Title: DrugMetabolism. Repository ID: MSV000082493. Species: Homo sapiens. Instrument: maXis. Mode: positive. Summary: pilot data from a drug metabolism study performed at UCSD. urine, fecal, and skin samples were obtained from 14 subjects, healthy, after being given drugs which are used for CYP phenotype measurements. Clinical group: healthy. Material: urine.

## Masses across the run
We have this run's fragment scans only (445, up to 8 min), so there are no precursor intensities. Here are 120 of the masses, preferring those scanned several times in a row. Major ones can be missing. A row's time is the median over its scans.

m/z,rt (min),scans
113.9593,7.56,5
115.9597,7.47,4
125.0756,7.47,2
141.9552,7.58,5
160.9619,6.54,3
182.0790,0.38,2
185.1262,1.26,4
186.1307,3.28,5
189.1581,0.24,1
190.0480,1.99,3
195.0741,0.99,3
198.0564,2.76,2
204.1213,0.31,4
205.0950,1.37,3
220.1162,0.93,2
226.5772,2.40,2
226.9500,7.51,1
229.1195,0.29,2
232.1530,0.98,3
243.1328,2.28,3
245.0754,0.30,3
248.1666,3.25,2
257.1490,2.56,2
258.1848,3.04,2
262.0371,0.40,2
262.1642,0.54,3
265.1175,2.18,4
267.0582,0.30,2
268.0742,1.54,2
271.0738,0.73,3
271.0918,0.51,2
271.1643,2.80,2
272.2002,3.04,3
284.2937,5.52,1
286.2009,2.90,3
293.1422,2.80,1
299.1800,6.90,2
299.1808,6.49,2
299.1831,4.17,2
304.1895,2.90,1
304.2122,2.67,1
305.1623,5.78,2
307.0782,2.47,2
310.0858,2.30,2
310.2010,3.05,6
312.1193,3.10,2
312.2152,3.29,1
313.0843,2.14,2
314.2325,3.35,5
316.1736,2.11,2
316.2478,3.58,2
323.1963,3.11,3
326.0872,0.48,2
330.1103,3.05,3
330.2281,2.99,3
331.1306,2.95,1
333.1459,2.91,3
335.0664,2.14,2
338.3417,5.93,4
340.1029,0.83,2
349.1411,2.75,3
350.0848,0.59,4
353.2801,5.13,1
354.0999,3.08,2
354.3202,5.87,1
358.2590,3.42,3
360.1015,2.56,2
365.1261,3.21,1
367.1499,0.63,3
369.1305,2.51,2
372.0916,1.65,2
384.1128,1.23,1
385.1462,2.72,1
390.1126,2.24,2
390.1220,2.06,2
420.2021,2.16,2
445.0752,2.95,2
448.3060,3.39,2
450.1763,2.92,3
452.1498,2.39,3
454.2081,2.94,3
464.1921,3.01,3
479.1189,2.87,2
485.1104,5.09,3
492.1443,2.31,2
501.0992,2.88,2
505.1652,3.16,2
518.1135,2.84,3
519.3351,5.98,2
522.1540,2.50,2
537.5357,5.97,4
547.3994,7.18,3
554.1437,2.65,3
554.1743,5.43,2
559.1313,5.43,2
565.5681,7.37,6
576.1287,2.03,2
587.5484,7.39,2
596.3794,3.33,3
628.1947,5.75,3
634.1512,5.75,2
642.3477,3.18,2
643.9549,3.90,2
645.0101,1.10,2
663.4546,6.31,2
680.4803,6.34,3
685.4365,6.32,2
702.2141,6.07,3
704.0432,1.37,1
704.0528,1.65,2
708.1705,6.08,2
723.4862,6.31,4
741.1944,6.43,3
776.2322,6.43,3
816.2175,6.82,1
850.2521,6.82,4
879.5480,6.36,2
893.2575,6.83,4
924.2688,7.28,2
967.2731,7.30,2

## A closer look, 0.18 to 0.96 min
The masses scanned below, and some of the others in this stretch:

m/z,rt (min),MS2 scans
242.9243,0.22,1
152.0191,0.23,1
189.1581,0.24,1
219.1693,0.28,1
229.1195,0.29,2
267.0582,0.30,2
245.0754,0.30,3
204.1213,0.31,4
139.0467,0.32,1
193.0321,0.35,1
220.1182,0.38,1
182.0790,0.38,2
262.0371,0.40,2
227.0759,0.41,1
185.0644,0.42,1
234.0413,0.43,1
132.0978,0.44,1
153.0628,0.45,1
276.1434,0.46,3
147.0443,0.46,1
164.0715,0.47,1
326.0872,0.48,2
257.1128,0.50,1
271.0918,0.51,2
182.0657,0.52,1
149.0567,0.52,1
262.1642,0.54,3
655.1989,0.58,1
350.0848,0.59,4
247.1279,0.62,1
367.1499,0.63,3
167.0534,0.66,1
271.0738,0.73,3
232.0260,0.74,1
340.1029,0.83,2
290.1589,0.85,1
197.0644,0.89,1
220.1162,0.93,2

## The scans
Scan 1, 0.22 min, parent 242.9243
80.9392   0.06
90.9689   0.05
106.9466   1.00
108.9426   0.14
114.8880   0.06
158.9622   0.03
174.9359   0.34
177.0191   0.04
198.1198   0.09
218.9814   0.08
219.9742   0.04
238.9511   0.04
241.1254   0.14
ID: Likely inorganic or metal-containing ion. Estimated probability 0.80.

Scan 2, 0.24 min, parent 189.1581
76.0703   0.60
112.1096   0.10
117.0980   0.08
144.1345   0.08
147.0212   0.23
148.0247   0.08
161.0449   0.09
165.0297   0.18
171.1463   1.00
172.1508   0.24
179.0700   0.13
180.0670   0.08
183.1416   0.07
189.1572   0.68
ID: Ion formula probably C9H21N2O2+. This scan alone may not settle the call.

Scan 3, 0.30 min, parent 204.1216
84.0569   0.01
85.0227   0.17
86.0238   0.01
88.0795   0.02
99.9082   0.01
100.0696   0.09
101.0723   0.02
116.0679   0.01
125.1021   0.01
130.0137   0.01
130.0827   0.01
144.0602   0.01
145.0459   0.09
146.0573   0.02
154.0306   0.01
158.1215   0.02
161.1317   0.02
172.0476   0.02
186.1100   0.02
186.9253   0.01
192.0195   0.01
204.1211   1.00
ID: The ion is C9H18NO4+. This scan alone may not settle the call.

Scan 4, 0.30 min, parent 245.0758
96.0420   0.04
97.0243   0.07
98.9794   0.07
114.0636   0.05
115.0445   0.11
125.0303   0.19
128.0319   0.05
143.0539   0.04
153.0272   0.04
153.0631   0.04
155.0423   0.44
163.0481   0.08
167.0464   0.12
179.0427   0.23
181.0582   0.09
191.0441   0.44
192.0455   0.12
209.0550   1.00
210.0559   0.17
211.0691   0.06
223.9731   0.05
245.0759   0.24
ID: Formula C9H12N2O6, ion [M+H]+. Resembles Pseudouridine (OCC1OC(c2cnc(O)nc2O)C(O)C1O) but not peak for peak; possibly an isomer.
Assigned peaks:
- 163.0481: C8H7N2O2+
- 179.0427: C8H7N2O3+
- 191.0441: C9H7N2O3+ (loss of 3 H2O)
- 209.0550: C9H9N2O4+ (loss of 2 H2O)
- 245.0759: precursor

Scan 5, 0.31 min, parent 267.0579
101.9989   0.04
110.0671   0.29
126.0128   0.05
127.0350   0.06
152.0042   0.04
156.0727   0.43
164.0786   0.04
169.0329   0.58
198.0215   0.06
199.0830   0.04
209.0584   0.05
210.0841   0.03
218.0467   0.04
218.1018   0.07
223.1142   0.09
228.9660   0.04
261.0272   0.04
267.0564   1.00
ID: Elutes with scan 4, and together they fit one molecule, C9H12N2O6, as [M+H]+ there and [M+Na]+ here. That would make the ion C9H12N2NaO6+.

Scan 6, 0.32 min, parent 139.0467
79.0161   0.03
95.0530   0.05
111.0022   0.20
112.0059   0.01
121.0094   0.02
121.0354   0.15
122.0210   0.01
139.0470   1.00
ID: The ion is C4H8N2NaO2+. This scan alone may not settle the call.

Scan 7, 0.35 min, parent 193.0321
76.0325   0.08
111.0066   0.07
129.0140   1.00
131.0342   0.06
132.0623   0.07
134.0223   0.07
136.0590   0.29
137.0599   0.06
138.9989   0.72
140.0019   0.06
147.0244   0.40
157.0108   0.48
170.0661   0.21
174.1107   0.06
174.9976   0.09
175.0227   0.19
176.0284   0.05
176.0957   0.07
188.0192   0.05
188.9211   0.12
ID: The ion is C6H9O7+. This scan alone may not settle the call.

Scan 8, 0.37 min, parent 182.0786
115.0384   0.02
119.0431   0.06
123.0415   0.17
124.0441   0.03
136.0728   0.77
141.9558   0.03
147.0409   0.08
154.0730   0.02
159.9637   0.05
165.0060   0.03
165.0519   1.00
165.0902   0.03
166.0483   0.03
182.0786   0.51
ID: Ion formula probably C7H13NNaO3+. This scan alone may not settle the call. Estimated probability 0.84.
Assigned peaks:
- 123.0415: C5H8NaO2+ (loss of C2H5NO)
- 136.0728: C6H11NNaO+ (loss of CH2O2)
- 165.0519: C7H10NaO3+ (loss of NH3)
- 182.0786: precursor

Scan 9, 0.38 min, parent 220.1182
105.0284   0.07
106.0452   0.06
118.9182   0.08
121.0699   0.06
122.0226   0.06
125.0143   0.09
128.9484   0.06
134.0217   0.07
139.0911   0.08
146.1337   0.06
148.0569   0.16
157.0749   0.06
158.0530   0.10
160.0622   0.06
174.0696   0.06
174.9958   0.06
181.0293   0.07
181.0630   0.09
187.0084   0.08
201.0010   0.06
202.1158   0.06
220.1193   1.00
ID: The ion is C10H14N5O+. This scan alone may not settle the call.

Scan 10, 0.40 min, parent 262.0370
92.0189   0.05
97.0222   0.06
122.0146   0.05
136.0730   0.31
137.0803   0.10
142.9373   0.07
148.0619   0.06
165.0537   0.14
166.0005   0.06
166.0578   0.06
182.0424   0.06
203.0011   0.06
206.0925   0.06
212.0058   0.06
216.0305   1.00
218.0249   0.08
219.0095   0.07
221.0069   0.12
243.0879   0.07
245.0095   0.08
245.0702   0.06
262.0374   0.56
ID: Tentatively tyrosine O-sulfate, NC(Cc1ccc(OS(=O)(=O)O)cc1)C(=O)O (C9H11NO6S, [M+H]+). Estimated probability 0.69.
Assigned peaks:
- 165.0537: C9H9O3+ (loss of H3NO3S)
- 182.0424: C8H8NO4+ (loss of CH4O2S)
- 203.0011: C7H7O5S+ (loss of C2H5NO)
- 216.0305: C8H10NO4S+ (loss of CH2O2)
- 245.0095: C9H9O6S+ (loss of NH3)
- 262.0374: precursor
Ranked candidates for C9H11NO6S [M+H]+:
- tyrosine O-sulfate, NC(Cc1ccc(OS(=O)(=O)O)cc1)C(=O)O: 0.69
- not listed: 0.31

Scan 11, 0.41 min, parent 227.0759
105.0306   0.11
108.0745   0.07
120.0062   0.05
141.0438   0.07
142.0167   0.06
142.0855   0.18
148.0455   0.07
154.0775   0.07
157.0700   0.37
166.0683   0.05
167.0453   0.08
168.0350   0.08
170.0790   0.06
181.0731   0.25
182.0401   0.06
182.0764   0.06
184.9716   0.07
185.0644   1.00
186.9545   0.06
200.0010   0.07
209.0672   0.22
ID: Tentatively 5-Acetylamino-6-formylamino-3-methyluracil, CC(=O)Nc1c(NC=O)[nH]c(=O)n(C)c1=O (C8H10N4O4, [M+H]+). Estimated probability 0.52.
Assigned peaks:
- 105.0306: C2H5N2O3+ (loss of C6H6N2O)
- 157.0700: C5H9N4O2+ (loss of C3H2O2)
- 167.0453: C7H7N2O3+ (loss of CH4N2O)
- 181.0731: C7H9N4O2+ (loss of CH2O2)
- 185.0644: C6H9N4O3+ (loss of C2H2O)
- 209.0672: C8H9N4O3+ (loss of H2O)
Ranked candidates for C8H10N4O4 [M+H]+:
- 5-Acetylamino-6-formylamino-3-methyluracil, CC(=O)Nc1c(NC=O)[nH]c(=O)n(C)c1=O: 0.52
- not listed: 0.48

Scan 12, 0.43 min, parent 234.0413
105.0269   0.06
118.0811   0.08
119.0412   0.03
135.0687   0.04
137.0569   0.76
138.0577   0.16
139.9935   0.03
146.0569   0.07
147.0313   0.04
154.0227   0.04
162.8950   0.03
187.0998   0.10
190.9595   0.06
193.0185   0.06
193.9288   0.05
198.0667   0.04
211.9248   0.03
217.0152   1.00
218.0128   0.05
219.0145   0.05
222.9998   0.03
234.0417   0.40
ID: The ion is C8H12NO5S+. This scan alone may not settle the call. Estimated probability 0.96.
Assigned peaks:
- 217.0152: C8H9O5S+ (loss of NH3)
- 218.0128: C7H8NO5S+ (loss of CH4)
- 234.0417: precursor

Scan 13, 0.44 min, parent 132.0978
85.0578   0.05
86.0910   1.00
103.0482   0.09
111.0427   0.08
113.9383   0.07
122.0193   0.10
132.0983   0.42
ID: Neutral losses: CH2O2 to 86.0910.

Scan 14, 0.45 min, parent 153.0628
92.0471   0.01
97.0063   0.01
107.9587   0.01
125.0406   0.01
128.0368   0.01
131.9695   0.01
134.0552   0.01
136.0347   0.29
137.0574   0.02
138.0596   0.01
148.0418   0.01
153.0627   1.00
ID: Ion formula probably C5H10N2NaO2+. This scan alone may not settle the call. Estimated probability 0.79.
Assigned peaks:
- 136.0347: C5H7NNaO2+ (loss of NH3)
- 153.0627: precursor

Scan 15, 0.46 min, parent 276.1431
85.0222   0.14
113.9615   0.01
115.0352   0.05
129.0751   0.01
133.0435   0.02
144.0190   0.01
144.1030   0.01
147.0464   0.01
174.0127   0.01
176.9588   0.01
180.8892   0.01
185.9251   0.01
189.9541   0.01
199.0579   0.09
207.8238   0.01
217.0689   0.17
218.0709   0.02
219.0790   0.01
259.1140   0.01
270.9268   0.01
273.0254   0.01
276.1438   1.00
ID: Ion formula probably C12H22NO6+. Estimated probability 0.86.
Assigned peaks:
- 199.0579: C9H11O5+
- 217.0689: C9H13O6+ (loss of C3H9N)
- 259.1140: C12H19O6+ (loss of NH3)
- 276.1438: precursor

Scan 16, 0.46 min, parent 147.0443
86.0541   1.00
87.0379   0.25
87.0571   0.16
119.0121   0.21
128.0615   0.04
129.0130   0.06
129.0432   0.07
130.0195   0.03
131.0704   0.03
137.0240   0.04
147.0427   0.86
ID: Ion formula probably C9H7O2+. Another ion of the same compound would help confirm this. Much of the strong signal is not assigned to this ion.

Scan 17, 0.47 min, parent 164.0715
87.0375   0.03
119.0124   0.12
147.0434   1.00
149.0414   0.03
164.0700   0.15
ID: Neutral losses: NH3 to 147.0434, C2H7N to 119.0124. Formula candidates: C9H10NO2+ 0.79. Top candidate: [M+H]+ of C9H9NO2.

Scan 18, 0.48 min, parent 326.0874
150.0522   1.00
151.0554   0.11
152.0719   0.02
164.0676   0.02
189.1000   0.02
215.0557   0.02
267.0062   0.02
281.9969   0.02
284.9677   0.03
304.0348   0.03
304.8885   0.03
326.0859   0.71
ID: The ion is C14H16NO8+. Estimated probability 0.97. Class: Organooxygen compounds. This scan alone may not settle the call.

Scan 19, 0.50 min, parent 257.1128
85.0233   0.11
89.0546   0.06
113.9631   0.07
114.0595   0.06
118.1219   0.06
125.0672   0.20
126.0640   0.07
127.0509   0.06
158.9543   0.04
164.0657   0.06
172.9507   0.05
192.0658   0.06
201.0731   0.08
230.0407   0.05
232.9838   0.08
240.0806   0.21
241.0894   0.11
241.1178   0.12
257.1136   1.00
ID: Ion formula probably C11H17N2O5+. This scan alone may not settle the call.

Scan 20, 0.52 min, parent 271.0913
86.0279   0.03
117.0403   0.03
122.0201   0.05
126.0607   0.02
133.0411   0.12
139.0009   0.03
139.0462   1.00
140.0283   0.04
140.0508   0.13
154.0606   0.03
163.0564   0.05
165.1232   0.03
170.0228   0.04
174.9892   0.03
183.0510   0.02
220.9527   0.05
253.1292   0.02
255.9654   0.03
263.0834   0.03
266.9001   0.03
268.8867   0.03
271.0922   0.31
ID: C11H15N2O6+; most likely C11H14N2O6 as [M+H]+. No structure assigned. This scan alone may not settle the call. Estimated probability 0.79.
Ranked candidates for C11H14N2O6 [M+H]+:
- 1 Beta-ribofuranosylpyridin-4-one 3-carboxamide, NC(=O)c1cn(C2OC(CO)C(O)C2O)ccc1=O: 0.13
- NC(=O)c1cccn(C2OC(CO)C(O)C2O)c1=O: 0.05
- not listed: 0.82

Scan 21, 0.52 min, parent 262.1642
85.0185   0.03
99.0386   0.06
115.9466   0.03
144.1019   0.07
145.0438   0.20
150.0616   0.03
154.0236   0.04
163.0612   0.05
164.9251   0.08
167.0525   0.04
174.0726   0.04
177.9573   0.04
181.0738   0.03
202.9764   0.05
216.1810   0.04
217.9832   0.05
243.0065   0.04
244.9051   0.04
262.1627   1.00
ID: Ion formula probably C12H24NO5+. This scan alone may not settle the call.

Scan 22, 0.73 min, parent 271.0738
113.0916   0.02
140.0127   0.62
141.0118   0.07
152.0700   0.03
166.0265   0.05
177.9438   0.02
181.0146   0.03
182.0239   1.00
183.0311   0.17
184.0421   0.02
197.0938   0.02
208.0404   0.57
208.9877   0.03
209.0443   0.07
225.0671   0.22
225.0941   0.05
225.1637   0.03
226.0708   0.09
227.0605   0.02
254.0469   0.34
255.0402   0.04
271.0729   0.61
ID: The ion is C11H15N2O4S+. Estimated probability 1.00.
Assigned peaks:
- 141.0118: C5H5N2OS+ (loss of C6H10O3)
- 208.0404: C10H10NO2S+ (loss of CH5NO2)
- 225.0671: C10H13N2O2S+ (loss of CH2O2)
- 254.0469: C11H12NO4S+ (loss of NH3)
- 255.0402: C10H11N2O4S+ (loss of CH4)
- 271.0729: precursor

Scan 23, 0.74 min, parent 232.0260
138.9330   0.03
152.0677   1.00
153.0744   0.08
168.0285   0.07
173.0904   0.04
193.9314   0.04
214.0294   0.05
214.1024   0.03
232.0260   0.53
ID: The ion is C8H10NO5S+. This scan alone may not settle the call. Much of the strong signal is not assigned to this ion.

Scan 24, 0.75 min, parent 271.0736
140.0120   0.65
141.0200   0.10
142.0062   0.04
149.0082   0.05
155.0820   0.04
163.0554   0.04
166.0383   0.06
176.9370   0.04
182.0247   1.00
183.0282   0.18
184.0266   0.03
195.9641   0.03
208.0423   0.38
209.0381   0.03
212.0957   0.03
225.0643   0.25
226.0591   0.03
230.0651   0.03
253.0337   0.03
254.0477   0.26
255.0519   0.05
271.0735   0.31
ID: Likely 3-(Cystein-S-yl)paracetamol, CC(=O)Nc1ccc(O)c(SCC(N)C(=O)O)c1 (C11H14N2O4S, [M+H]+). Estimated probability 0.74. Class: Carboxylic acids and derivatives.
Assigned peaks:
- 141.0200: C3H9O4S+ (loss of C8H6N2)
- 182.0247: C8H8NO2S+ (loss of C3H7NO2)
- 208.0423: C10H10NO2S+ (loss of CH5NO2)
- 254.0477: C11H12NO4S+ (loss of NH3)
- 271.0735: precursor
Ranked candidates for C11H14N2O4S [M+H]+:
- 3-(Cystein-S-yl)paracetamol, CC(=O)Nc1ccc(O)c(SCC(N)C(=O)O)c1: 0.74
- not listed: 0.26

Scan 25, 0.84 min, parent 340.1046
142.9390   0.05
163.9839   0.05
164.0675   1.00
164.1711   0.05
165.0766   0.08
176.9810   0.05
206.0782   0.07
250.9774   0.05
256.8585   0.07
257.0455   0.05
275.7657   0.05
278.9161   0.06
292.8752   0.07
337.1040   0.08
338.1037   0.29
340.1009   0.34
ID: Ion formula probably C15H18NO8+. This scan alone may not settle the call. Estimated probability 0.84.
Assigned peaks:
- 165.0766: C6H13O5+ (loss of C9H5NO3)
- 257.0455: C14H9O5+
- 340.1009: precursor

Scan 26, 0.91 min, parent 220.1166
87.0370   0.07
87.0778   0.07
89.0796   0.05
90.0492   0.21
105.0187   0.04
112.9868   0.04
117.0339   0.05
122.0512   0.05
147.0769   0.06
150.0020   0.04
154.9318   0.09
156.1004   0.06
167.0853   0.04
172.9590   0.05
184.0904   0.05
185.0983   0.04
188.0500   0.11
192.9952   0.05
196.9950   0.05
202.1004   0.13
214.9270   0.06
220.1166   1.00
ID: The ion is C9H18NO5+. This scan alone may not settle the call.

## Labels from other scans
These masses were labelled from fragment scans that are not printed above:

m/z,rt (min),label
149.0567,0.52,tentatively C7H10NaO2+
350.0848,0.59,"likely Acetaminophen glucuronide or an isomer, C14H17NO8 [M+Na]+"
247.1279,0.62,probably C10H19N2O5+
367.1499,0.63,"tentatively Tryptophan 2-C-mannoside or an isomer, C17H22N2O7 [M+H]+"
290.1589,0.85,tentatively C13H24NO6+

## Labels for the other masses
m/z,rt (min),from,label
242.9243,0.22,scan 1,probably an inorganic or metal-containing ion
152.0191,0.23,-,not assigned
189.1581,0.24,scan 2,tentatively C9H21N2O2+
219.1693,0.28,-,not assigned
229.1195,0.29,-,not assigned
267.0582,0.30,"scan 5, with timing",probably [M+Na]+ of the molecule that gives 245.0754 (tentatively Pseudouridine or an isomer)
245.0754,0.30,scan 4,"tentatively Pseudouridine or an isomer, C9H12N2O6 [M+H]+"
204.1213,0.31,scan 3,probably C9H18NO4+
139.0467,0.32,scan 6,probably C4H8N2NaO2+
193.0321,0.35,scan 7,probably C6H9O7+
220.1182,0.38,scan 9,probably C10H14N5O+
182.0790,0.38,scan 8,tentatively C7H13NNaO3+
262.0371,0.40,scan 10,"tentatively tyrosine O-sulfate, C9H11NO6S [M+H]+"
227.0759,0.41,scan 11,"tentatively 5-Acetylamino-6-formylamino-3-methyluracil, C8H10N4O4 [M+H]+"
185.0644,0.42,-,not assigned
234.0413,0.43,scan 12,probably C8H12NO5S+
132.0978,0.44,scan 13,not assigned
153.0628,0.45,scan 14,tentatively C5H10N2NaO2+
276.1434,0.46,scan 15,tentatively C12H22NO6+
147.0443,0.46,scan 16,tentatively C9H7O2+ (the spectrum may be mixed)
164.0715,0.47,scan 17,not assigned
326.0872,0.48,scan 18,probably C14H16NO8+
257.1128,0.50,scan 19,tentatively C11H17N2O5+
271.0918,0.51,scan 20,probably C11H14N2O6 [M+H]+
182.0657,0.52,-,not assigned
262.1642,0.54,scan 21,tentatively C12H24NO5+
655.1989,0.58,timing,probably [2M+H]+ of the molecule that gives 350.0848 (likely Acetaminophen glucuronide or an isomer)
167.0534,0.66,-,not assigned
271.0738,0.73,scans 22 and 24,"likely 3-(Cystein-S-yl)paracetamol, C11H14N2O4S [M+H]+"
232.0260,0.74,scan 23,probably C8H10NO5S+ (the spectrum may be mixed)
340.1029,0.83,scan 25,tentatively C15H18NO8+
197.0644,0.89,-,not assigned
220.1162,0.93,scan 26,probably C9H18NO5+

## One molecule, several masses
- At 0.30 min, 2 masses probably come from one molecule, tentatively Pseudouridine or an isomer (C9H12N2O6): 245.0754 [M+H]+ and 267.0582 [M+Na]+.
- At 0.59 min, 2 masses probably come from one molecule, likely Acetaminophen glucuronide or an isomer (C14H17NO8): 350.0848 [M+Na]+ and 655.1989 [2M+H]+.